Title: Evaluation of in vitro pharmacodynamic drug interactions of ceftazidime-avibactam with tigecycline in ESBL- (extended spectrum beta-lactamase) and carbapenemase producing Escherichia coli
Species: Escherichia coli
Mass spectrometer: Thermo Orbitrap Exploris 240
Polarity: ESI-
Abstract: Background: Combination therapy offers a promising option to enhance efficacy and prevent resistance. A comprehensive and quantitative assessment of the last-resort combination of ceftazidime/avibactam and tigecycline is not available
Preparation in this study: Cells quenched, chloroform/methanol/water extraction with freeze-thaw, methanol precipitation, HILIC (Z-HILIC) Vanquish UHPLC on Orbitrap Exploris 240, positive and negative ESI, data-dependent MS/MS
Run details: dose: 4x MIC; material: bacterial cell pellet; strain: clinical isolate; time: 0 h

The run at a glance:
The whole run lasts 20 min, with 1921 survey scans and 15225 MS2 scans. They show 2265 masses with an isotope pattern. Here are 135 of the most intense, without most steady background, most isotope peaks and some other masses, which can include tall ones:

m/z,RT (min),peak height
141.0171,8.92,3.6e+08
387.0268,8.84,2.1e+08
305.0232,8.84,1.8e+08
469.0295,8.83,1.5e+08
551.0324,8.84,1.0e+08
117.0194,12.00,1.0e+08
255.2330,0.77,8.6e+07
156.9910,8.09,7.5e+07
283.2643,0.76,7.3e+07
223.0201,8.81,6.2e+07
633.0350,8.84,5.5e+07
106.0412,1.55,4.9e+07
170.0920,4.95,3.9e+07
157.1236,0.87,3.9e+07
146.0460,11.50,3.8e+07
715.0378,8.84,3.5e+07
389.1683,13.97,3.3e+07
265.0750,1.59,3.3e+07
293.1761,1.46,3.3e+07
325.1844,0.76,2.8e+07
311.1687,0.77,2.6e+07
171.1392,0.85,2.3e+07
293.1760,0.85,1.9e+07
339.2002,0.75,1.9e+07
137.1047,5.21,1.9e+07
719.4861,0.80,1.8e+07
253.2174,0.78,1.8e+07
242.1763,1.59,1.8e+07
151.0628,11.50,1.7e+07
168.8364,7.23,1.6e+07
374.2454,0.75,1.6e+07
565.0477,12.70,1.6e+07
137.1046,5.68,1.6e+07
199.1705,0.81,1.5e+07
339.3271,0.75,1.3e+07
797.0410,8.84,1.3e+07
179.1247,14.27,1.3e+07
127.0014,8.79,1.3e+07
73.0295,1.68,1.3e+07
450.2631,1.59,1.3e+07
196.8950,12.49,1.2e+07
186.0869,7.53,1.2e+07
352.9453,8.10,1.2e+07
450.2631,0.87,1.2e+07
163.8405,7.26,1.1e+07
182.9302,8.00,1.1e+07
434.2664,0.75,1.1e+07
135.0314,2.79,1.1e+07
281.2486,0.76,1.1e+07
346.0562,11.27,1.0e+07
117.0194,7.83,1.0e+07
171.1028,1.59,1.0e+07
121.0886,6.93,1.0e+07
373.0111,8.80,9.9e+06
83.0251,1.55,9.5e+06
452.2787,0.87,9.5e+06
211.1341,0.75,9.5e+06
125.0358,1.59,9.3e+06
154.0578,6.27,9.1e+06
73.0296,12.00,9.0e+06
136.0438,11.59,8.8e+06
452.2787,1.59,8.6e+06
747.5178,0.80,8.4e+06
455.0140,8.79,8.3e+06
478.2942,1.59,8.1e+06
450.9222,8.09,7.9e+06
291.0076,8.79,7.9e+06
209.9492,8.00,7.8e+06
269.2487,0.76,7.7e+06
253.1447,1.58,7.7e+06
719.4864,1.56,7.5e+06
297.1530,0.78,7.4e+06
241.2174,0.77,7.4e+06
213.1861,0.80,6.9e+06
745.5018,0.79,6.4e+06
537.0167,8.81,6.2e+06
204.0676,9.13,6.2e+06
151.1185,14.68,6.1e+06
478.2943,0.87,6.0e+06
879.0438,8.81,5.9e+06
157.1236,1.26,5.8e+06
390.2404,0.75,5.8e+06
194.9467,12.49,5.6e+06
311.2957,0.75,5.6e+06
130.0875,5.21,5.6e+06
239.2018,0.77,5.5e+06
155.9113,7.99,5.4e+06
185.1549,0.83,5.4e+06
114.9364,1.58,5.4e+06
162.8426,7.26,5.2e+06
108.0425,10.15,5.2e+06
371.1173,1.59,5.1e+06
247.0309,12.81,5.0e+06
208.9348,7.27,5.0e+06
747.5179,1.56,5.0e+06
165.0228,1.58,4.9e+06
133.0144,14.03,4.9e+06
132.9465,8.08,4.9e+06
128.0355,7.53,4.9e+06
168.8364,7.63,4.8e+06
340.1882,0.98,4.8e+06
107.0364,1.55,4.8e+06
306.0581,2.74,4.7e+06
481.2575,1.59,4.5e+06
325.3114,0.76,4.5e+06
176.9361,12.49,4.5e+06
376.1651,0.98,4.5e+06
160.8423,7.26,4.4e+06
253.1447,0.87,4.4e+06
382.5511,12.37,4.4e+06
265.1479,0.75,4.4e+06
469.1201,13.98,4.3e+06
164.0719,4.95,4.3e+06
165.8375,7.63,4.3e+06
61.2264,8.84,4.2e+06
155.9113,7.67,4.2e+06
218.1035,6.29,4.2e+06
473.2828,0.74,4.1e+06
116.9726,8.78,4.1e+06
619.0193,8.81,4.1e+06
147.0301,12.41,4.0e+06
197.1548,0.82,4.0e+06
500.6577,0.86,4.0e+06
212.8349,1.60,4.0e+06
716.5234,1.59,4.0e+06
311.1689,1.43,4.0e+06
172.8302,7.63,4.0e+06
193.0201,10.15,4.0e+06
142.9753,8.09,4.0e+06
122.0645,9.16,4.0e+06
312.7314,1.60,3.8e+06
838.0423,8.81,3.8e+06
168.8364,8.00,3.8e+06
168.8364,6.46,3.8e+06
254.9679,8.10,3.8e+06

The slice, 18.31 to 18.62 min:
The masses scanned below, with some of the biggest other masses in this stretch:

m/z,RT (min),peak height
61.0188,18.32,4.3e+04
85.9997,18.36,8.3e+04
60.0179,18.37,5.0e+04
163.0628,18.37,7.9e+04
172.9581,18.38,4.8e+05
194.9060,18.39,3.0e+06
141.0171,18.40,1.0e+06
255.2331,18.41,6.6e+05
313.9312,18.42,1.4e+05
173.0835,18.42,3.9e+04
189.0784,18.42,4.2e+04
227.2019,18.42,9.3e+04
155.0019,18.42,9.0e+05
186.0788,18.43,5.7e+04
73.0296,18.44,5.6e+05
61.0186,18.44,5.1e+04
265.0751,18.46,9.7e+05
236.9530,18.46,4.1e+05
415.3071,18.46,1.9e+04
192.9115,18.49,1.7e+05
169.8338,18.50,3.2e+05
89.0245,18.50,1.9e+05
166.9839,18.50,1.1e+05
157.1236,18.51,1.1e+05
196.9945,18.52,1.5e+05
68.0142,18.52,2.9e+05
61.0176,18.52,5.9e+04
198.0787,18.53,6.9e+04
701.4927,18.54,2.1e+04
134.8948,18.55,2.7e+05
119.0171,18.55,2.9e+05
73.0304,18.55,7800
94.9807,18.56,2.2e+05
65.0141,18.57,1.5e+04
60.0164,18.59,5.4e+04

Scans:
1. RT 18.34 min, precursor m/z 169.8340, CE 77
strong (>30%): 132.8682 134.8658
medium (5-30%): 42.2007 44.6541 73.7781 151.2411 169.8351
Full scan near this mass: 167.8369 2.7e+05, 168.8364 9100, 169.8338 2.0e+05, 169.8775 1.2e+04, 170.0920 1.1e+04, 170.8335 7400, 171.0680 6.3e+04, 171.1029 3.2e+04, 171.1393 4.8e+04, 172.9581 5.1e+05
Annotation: Reads as inorganic or metal-containing ion. This scan alone may not settle the call. (p = 0.78)

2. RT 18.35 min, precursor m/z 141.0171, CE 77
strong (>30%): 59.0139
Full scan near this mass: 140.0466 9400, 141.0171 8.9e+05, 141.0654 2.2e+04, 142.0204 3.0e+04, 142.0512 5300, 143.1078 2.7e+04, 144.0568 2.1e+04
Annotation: Ion formula probably C4H6NaO4-. This ion alone may not settle the call. (p = 0.80).
Peak assignments: 59.0139 C2H3O2- loss of C2H3NaO2

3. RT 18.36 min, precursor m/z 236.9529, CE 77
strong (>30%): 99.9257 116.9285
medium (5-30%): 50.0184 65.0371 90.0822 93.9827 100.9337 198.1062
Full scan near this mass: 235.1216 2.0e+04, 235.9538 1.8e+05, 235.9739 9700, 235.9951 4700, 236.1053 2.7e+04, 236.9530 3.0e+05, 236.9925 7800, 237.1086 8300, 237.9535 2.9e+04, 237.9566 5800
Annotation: Reads as inorganic or metal-containing ion. This scan alone may not settle the call. (p = 0.78)

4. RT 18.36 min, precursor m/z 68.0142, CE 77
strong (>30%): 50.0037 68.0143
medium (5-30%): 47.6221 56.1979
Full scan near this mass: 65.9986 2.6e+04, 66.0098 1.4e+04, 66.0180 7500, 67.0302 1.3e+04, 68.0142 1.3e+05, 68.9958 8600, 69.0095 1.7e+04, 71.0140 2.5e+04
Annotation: C3H2NO-; most likely C3H3NO as [M-H]-. No structure assigned. This scan alone may not settle the call. (p = 0.84).
Peak assignments: 50.0037 C3N- loss of H2O | 68.0143 C3H2NO- (precursor)

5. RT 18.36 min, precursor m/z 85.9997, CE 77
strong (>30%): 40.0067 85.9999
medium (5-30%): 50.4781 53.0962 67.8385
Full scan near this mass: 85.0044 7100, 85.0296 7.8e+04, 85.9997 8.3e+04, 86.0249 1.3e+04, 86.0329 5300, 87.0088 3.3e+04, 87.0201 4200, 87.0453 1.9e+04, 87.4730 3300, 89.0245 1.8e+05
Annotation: The ion is CN3O2-. This scan alone may not settle the call.

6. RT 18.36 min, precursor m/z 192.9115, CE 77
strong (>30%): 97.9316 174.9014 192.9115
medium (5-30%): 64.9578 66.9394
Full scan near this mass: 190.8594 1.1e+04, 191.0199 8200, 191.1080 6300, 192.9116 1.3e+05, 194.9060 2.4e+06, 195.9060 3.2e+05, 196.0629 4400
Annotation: Reads as inorganic or metal-containing ion. (p = 0.65)

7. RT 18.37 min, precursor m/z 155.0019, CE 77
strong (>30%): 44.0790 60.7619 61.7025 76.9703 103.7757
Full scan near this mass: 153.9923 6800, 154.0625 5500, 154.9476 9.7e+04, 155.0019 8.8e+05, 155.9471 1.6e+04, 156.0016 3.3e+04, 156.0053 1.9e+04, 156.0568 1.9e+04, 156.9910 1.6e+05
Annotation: Ion formula probably C3H7O5S-. This scan alone may not settle the call.

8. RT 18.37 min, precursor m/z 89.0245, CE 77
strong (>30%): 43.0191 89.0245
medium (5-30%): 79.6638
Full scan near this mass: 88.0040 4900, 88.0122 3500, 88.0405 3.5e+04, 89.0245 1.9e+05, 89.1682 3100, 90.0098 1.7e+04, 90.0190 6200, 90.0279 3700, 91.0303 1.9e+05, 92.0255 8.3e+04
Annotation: The ion is C3H5O3-. This scan alone may not settle the call. (p = 0.98).
Peak assignments: 43.0191 C2H3O- loss of CH2O2 | 89.0245 C3H5O3- (precursor)

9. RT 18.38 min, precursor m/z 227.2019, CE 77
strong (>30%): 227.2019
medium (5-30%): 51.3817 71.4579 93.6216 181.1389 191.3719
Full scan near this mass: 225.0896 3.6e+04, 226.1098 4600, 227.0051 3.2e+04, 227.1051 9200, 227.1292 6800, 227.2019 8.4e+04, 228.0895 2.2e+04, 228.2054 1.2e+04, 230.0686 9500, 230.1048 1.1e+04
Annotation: The ion is C14H27O2-. This scan alone may not settle the call. Some main peaks are unassigned, so the spectrum may be mixed.

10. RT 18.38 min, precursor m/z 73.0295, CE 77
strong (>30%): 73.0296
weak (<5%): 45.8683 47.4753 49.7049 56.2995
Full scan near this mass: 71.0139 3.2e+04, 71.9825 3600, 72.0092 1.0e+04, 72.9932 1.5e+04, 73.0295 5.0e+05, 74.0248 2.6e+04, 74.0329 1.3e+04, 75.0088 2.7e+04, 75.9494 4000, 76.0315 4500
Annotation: Ion formula probably C3H5O2-. This scan alone may not settle the call.

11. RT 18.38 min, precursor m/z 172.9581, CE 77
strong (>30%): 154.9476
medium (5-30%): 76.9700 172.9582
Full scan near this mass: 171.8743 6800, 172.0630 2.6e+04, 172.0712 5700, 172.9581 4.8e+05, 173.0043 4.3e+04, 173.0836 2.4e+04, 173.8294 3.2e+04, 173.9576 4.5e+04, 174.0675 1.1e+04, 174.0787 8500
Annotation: Ion formula probably C2H5O5S2-. This scan alone may not settle the call. (p = 0.81).
Peak assignments: 76.9700 CHO2S- loss of CH4O3S | 154.9476 C2H3O4S2- loss of H2O | 172.9582 C2H5O5S2- (precursor)

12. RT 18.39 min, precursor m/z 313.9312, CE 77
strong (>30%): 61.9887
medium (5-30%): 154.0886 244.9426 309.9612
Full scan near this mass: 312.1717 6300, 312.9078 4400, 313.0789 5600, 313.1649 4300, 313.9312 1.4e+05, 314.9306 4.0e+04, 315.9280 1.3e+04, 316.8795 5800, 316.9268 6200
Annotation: Reads as inorganic or metal-containing ion. This scan alone may not settle the call. (p = 0.78)

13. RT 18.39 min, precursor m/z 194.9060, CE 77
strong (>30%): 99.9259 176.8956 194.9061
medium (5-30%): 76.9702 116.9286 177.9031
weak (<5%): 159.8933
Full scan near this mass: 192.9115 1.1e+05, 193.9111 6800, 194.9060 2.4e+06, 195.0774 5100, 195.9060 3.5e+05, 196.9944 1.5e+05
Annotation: Reads as inorganic or metal-containing ion. (p = 0.80)

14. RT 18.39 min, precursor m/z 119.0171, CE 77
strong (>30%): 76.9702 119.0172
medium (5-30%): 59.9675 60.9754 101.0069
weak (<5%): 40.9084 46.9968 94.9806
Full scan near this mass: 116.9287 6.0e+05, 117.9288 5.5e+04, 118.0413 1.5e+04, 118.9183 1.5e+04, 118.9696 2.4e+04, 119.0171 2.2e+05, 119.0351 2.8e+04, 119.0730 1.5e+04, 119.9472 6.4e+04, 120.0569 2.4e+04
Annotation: Ion formula probably C4H7O2S-. (p = 0.51). Class: Sulfonyls.
Peak assignments: 46.9968 CH3S- loss of C3H4O2 | 60.9754 CHOS- loss of C3H6O | 76.9702 CHO2S- loss of C3H6 | 101.0069 C4H5OS- loss of H2O | 119.0172 C4H7O2S- (precursor)

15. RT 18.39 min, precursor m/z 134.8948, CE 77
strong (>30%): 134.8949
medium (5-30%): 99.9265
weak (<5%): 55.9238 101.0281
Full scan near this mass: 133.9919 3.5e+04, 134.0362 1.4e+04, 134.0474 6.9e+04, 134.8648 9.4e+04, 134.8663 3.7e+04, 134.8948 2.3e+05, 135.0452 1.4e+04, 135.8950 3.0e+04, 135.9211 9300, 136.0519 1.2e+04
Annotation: Reads as inorganic or metal-containing ion. This scan alone may not settle the call. (p = 0.78)

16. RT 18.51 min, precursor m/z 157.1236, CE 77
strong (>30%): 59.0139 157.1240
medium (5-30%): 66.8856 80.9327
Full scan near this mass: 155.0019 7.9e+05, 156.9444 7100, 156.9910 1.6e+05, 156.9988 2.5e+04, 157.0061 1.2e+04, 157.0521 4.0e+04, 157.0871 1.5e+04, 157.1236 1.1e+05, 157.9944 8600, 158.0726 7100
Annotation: C9H17O2-; most likely C9H18O2 as [M-H]-. No structure assigned. (p = 0.83) The spectrum may be mixed.
Ranked candidates for C9H18O2 [M-H]-: Heptyl acetate, CCCCCCCOC(C)=O, p=0.28 | something else, p=0.72
Peak assignments: 59.0139 C2H3O2- loss of C7H14 | 157.1240 C9H17O2- (precursor)

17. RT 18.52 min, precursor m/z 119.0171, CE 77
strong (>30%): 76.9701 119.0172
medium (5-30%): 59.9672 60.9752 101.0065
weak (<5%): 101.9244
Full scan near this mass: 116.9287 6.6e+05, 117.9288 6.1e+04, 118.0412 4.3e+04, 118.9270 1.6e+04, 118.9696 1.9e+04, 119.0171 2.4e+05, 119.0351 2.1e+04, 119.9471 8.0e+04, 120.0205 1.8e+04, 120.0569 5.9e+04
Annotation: Ion formula probably C4H7O2S-. (p = 0.51). Class: Sulfonyls.
Peak assignments: 60.9752 CHOS- loss of C3H6O | 76.9701 CHO2S- loss of C3H6 | 101.0065 C4H5OS- loss of H2O | 119.0172 C4H7O2S- (precursor)

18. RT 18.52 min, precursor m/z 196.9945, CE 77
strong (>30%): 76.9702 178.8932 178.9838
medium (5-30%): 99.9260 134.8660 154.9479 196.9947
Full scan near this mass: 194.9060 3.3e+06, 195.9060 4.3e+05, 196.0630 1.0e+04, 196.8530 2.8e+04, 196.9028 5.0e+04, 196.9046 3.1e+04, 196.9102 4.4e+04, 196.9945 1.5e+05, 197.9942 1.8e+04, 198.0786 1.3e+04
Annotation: Reads as inorganic or metal-containing ion. (p = 0.80) The spectrum may be mixed.

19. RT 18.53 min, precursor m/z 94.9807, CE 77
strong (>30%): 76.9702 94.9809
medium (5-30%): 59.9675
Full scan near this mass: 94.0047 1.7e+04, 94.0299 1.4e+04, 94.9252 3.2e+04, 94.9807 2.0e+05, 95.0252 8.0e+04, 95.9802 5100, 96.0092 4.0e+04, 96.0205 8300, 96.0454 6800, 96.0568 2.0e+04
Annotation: The ion is CH3O3S-. This scan alone may not settle the call. (p = 0.90).
Ranked candidates for CH4O3S [M-H]-: Methanesulfonic acid, CS(=O)(=O)O, p=0.23 | C=S(=O)(O)O, p=0.03 | something else, p=0.74
Peak assignments: 76.9702 CHO2S- loss of H2O | 94.9809 CH3O3S- (precursor)

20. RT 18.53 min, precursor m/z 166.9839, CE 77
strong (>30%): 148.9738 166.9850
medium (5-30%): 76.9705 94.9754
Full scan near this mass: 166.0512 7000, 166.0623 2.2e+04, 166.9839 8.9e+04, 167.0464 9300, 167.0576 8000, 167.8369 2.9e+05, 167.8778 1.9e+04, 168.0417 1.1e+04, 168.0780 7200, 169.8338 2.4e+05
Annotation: Ion formula probably C4H7O3S2-. This scan alone may not settle the call. (p = 0.86).
Peak assignments: 76.9705 CHO2S- loss of C3H6OS | 148.9738 C4H5O2S2- loss of H2O | 166.9850 C4H7O3S2- (precursor)

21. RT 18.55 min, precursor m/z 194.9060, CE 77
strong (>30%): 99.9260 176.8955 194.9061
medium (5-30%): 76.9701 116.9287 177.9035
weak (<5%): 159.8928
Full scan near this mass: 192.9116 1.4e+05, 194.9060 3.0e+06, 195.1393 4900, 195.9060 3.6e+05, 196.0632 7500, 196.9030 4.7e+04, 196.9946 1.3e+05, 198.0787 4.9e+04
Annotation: Reads as inorganic or metal-containing ion. (p = 0.80)

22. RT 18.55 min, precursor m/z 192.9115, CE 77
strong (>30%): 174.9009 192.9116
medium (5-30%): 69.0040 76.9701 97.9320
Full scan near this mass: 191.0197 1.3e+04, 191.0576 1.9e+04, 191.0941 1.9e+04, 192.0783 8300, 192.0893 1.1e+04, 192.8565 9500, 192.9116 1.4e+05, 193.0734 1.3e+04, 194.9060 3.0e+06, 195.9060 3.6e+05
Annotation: Reads as inorganic or metal-containing ion. This scan alone may not settle the call. (p = 0.78)

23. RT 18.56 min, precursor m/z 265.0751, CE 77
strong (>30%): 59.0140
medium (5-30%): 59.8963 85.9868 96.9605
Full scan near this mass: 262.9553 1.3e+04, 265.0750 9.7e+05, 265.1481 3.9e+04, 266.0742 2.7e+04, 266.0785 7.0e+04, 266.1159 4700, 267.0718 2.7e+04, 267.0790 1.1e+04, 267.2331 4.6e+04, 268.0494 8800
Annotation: Ion formula probably C10H17O6S-. (p = 0.71).
Peak assignments: 59.0140 C2H3O2- | 96.9605 HO4S-

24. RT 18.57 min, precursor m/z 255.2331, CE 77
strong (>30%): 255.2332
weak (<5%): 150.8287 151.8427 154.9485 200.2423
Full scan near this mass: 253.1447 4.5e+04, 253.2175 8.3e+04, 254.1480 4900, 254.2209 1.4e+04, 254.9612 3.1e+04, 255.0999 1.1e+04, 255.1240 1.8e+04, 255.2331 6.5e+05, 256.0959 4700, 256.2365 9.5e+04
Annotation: Ion formula probably C16H31O2-.

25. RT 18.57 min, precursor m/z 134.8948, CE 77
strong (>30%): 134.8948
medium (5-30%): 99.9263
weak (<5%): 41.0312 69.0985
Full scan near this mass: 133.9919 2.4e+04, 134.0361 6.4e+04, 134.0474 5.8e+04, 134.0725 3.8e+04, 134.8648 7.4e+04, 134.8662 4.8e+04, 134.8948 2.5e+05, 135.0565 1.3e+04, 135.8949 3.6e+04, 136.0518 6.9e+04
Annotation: Reads as inorganic or metal-containing ion. This scan alone may not settle the call. (p = 0.78)

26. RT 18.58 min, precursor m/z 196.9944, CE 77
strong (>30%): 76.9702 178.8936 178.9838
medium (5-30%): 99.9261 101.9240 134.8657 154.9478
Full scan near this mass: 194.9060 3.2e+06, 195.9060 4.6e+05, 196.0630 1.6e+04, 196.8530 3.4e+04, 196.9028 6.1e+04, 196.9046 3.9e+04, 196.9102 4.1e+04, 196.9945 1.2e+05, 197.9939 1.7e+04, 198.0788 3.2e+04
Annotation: Reads as inorganic or metal-containing ion. (p = 0.80) The spectrum may be mixed.

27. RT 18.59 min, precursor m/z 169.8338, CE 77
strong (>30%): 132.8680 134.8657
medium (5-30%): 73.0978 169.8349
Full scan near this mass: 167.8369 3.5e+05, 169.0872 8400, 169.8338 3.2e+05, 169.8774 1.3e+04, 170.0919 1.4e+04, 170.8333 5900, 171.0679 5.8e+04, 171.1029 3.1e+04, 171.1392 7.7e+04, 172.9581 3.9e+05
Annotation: Reads as inorganic or metal-containing ion. This scan alone may not settle the call. (p = 0.78)

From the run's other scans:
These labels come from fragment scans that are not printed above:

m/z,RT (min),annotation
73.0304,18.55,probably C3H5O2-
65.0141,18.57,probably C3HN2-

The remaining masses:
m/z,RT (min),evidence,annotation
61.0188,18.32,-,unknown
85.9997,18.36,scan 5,probably CN3O2-
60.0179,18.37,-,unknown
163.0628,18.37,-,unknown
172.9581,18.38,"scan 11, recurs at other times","tentatively C2H5O5S2- (perhaps background, or a peak's tail)"
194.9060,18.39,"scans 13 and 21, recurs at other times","probably an inorganic or metal-containing ion (perhaps background, or a peak's tail)"
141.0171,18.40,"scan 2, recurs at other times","tentatively C4H6NaO4- (perhaps background, or a peak's tail)"
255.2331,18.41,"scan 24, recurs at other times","tentatively C16H31O2- (perhaps background, or a peak's tail)"
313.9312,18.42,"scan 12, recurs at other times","probably an inorganic or metal-containing ion (perhaps background, or a peak's tail)"
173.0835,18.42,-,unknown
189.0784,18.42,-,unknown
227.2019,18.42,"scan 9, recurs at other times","probably C14H27O2- (the spectrum may be mixed) (perhaps background, or a peak's tail)"
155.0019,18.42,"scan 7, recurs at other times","tentatively C3H7O5S- (perhaps background, or a peak's tail)"
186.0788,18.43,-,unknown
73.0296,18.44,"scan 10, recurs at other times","tentatively C3H5O2- (perhaps background, or a peak's tail)"
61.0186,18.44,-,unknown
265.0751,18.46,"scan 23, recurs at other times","tentatively C10H17O6S- (perhaps background, or a peak's tail)"
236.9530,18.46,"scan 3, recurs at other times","probably an inorganic or metal-containing ion (perhaps background, or a peak's tail)"
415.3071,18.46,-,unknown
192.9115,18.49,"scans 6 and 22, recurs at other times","probably an inorganic or metal-containing ion (perhaps background, or a peak's tail)"
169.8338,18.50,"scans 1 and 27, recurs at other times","probably an inorganic or metal-containing ion (perhaps background, or a peak's tail)"
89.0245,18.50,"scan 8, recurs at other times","probably C3H5O3- (perhaps background, or a peak's tail)"
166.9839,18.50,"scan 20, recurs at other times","tentatively C4H7O3S2- (perhaps background, or a peak's tail)"
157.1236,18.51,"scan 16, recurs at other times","probably C9H18O2 [M-H]- (the spectrum may be mixed) (perhaps background, or a peak's tail)"
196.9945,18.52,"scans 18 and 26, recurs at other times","probably an inorganic or metal-containing ion (perhaps background, or a peak's tail)"
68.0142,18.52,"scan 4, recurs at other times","probably C3H3NO [M-H]- (perhaps background, or a peak's tail)"
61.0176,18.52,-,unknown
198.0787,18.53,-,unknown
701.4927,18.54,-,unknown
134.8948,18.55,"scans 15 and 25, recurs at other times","probably an inorganic or metal-containing ion (perhaps background, or a peak's tail)"
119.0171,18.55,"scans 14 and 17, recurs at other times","tentatively C4H7O2S- (perhaps background, or a peak's tail)"
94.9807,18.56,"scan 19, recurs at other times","probably CH3O3S- (perhaps background, or a peak's tail)"
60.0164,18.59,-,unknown